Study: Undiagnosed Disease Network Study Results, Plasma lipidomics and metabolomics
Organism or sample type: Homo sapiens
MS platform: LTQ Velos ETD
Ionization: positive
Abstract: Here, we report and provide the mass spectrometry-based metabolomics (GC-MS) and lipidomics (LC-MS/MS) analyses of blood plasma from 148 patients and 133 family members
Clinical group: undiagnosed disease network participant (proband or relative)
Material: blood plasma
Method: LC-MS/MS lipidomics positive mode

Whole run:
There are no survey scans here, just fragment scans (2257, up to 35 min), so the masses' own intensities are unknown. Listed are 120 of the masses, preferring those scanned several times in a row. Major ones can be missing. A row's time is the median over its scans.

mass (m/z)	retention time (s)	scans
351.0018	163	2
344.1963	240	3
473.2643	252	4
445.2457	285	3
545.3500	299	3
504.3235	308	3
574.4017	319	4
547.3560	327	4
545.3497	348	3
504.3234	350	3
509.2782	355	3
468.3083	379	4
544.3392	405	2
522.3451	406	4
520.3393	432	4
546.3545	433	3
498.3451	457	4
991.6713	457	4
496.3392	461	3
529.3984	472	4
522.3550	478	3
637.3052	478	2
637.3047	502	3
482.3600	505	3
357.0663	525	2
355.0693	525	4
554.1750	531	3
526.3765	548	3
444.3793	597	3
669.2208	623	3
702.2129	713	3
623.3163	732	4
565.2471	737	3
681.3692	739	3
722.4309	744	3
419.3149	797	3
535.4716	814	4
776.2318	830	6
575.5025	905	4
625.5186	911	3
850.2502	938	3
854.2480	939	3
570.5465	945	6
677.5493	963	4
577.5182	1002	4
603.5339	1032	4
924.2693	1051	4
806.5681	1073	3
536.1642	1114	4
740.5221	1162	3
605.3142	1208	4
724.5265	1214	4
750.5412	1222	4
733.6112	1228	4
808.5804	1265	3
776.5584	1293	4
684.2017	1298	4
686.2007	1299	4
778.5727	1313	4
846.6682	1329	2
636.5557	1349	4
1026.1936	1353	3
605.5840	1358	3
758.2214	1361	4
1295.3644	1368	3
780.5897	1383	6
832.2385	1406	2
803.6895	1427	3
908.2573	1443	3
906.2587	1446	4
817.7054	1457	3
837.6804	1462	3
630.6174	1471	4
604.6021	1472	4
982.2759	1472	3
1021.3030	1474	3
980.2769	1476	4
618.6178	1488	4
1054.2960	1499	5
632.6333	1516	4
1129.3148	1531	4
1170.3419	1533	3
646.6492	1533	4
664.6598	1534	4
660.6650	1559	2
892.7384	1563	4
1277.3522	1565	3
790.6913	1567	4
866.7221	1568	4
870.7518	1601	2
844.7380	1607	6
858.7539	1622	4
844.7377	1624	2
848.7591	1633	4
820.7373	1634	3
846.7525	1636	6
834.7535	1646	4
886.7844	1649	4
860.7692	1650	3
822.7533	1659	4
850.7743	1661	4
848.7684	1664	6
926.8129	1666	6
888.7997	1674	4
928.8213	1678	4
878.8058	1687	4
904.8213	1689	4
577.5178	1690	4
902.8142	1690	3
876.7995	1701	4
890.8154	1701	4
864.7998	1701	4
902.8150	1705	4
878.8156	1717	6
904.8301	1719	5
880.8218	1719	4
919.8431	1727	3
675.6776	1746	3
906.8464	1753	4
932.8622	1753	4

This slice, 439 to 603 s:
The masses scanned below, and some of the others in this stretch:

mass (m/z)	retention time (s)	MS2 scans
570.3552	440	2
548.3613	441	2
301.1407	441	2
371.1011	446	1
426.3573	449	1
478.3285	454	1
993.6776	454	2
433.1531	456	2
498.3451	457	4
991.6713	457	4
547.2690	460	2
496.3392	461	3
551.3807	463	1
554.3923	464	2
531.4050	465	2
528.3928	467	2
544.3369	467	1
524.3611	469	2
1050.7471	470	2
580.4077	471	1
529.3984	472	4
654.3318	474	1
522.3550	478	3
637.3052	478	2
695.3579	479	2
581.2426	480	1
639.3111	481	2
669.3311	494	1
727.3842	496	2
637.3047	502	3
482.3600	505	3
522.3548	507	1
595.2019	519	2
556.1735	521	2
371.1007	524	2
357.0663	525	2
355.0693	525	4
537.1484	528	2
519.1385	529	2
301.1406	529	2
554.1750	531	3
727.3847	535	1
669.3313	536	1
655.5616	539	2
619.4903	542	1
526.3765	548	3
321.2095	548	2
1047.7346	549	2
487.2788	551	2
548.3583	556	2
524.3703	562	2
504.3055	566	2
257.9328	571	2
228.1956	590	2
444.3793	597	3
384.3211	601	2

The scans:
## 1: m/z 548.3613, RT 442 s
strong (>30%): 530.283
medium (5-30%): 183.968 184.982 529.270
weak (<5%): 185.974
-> Best ion formula, uncertain: C28H53NO7P+. What was isolated is the M+2 isotope of that ion.

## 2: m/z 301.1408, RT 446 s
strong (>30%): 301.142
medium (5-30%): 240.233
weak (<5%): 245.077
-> Ion formula C16H22NaO4+; adduct and structure open. Another ion of the same compound would help confirm this.

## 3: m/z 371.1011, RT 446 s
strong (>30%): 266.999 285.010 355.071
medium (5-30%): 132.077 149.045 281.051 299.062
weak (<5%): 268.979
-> Reads as siloxane background ion. This scan alone may not settle the call.

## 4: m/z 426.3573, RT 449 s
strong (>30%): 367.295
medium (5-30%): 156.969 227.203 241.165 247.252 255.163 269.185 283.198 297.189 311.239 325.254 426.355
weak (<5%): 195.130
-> Best ion formula, uncertain: C25H48NO4+. This scan alone may not settle the call. Much of the strong signal is not assigned to this ion.

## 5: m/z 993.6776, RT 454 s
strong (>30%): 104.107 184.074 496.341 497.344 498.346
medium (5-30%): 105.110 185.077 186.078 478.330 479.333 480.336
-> Best ion formula, uncertain: C48H101N2O14P2+. What was isolated is the M+2 isotope of that ion.

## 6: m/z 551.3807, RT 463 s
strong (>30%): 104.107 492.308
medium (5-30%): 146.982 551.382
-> Mass differences fit C3H9N to 492.308. By mass alone: 104.107 C5H14NO+.

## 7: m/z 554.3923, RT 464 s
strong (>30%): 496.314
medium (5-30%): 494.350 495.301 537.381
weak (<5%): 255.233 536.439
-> Best ion formula, uncertain: C26H57N3O7P+. This scan alone may not settle the call.
Fragment ions: 496.314 = C22H47N3O7P+ (C4H10 lost)

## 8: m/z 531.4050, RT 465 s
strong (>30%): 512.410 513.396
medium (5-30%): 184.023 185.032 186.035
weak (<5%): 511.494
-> Best ion formula, uncertain: C33H55O5+. This scan alone may not settle the call. Much of the strong signal is not assigned to this ion.

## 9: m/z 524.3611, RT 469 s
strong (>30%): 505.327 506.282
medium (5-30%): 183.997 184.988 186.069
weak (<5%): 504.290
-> Ion formula C26H53NO7P+; adduct and structure open. What was isolated is the M+2 isotope of that ion.

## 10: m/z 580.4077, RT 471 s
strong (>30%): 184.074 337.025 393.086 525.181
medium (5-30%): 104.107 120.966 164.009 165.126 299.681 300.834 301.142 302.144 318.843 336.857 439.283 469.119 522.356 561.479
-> Best ion formula, uncertain: C28H59N3O7P+. This scan alone may not settle the call. Much of the strong signal is not assigned to this ion.

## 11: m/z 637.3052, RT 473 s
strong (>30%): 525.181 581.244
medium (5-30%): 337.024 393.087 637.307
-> Best ion formula, uncertain: C33H51O8P2+. Another ion of the same compound would help confirm this.
Fragment ions: 337.024 = C11H15O8P2+; 393.087 = C15H23O8P2+; 525.181 = C25H35O8P2+ (C8H16 lost); 581.244 = C29H43O8P2+ (C4H8 lost); 637.307 = C33H51O8P2+ (precursor)

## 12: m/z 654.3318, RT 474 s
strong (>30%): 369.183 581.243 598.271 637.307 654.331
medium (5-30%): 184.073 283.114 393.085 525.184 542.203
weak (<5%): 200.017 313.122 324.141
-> Best ion formula, uncertain: C33H54NO8P2+. This scan alone may not settle the call.
Fragment ions: 184.073 = C5H15NO4P+; 313.122 = C22H17O2+; 369.183 = C19H30O5P+; 393.085 = C15H23O8P2+; 581.243 = C29H43O8P2+ (C4H11N lost); 598.271 = C29H46NO8P2+ (C4H8 lost); 637.307 = C33H51O8P2+ (NH3 lost); 654.331 = C33H54NO8P2+ (precursor)

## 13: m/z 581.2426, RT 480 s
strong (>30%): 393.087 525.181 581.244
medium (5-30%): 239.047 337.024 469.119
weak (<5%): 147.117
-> Mass differences fit C4H8 to 525.181. By mass alone: 147.117 C11H15+. Tentative formulas, best first: C29H43O8P2+, score 0.12.

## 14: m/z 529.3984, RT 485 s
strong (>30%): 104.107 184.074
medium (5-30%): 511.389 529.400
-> Mass differences fit H2O to 511.389. Tentative formulas, best first: C32H53N2O4+, score 0.79; C25H58N2O7P+, score 0.19. Top candidate: [M+H]+ of C32H52N2O4. If C32H53N2O4+: assigned ions: 511.389 C32H51N2O3+, 104.107 C5H14NO+.

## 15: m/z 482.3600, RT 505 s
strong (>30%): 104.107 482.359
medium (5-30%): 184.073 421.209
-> Likely the lipid LPC O-16:0 (C24H52NO6P, [M+H]+).
Fragment ions: 104.107 = C5H14NO+; 184.073 = C5H15NO4P+; 482.359 = C24H53NO6P+ (precursor)

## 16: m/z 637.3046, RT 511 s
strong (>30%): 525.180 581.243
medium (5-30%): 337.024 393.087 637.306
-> Mass differences fit C4H8 to 581.243. Tentative formulas, best first: C29H49O15+, score 0.52. Top candidate: [M+H]+ of C29H48O15. If C29H49O15+: peaks explained: 581.243 C25H41O15+, 525.180 C21H33O15+, 393.087 C11H21O15+.

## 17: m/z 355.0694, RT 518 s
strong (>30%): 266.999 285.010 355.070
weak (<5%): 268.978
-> Reads as siloxane background ion.

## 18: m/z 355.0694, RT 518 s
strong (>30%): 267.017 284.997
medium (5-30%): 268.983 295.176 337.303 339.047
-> Reads as siloxane background ion. This scan alone may not settle the call.

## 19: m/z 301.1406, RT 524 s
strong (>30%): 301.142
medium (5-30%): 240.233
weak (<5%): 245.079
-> Best ion formula, uncertain: C16H22NaO4+. This scan alone may not settle the call.

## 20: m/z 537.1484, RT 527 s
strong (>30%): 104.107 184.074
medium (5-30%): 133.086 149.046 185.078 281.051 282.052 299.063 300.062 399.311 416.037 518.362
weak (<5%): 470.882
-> By mass alone: 149.046 C6H5N4O+, 133.086 C6H13O3+, 104.107 C5H14NO+.

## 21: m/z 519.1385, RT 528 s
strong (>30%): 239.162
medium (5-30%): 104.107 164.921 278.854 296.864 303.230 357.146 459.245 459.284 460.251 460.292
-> Reads as siloxane background ion. This scan alone may not settle the call.

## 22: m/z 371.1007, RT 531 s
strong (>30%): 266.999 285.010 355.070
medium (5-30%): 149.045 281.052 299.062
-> Reads as siloxane background ion. This scan alone may not settle the call.

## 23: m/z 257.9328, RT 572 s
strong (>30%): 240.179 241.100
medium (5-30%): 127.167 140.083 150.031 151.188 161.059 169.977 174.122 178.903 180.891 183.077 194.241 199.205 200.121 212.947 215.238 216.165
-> Reads as inorganic or metal-containing ion. This scan alone may not settle the call.

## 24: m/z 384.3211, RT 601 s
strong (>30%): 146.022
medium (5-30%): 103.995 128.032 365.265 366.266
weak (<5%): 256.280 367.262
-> Ion formula C21H42N3O3+; adduct and structure open. This scan alone may not settle the call. Much of the strong signal is not assigned to this ion.

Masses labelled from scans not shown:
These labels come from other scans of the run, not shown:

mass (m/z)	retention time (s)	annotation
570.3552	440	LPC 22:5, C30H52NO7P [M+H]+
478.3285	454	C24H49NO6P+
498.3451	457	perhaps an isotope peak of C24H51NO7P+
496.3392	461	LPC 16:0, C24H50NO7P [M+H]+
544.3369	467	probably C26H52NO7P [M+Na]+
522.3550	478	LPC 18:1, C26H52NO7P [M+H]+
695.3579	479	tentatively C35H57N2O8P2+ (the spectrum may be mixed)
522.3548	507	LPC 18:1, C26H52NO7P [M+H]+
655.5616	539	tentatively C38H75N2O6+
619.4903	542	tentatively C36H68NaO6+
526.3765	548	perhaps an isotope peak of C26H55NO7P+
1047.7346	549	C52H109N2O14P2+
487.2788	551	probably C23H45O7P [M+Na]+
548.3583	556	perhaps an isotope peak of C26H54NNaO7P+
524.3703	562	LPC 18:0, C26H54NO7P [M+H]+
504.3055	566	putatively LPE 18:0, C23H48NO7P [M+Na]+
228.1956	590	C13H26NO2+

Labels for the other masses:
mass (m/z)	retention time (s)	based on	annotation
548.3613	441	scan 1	perhaps an isotope peak of C28H53NO7P+
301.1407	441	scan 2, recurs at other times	probably C16H22NaO4+ (perhaps background, or a peak's tail)
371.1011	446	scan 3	probably a siloxane background ion
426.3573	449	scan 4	tentatively C25H48NO4+ (the spectrum may be mixed)
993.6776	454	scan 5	perhaps an isotope peak of C48H101N2O14P2+
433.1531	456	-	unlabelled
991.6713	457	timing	probably [2M+H]+ of the molecule that gives 496.3392 (LPC 16:0)
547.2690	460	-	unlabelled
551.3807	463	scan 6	unlabelled
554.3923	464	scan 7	tentatively C26H57N3O7P+
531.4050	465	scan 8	tentatively C33H55O5+ (the spectrum may be mixed)
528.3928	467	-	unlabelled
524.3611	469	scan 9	perhaps an isotope peak of C26H53NO7P+
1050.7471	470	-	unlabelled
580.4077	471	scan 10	tentatively C28H59N3O7P+ (the spectrum may be mixed)
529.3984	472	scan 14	unlabelled
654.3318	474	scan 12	tentatively C33H54NO8P2+
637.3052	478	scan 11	tentatively C33H51O8P2+
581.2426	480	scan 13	unlabelled
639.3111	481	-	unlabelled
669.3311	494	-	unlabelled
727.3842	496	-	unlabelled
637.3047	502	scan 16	unlabelled
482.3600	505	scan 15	likely LPC O-16:0, C24H52NO6P [M+H]+
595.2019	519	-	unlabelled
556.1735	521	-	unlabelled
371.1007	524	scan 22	probably a siloxane background ion
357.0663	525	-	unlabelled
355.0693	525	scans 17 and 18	probably a siloxane background ion
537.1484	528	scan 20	unlabelled
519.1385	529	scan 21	probably a siloxane background ion
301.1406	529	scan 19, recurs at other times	tentatively C16H22NaO4+ (perhaps background, or a peak's tail)
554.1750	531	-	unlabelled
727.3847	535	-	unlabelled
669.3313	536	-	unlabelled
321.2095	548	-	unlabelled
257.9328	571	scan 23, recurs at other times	probably an inorganic or metal-containing ion (perhaps background, or a peak's tail)
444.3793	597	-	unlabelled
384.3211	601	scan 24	probably C21H42N3O3+ (the spectrum may be mixed)

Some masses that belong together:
- At 461 s, 2 masses probably come from one molecule, LPC 16:0 (C24H50NO7P): 496.3392 [M+H]+ and 991.6713 [2M+H]+.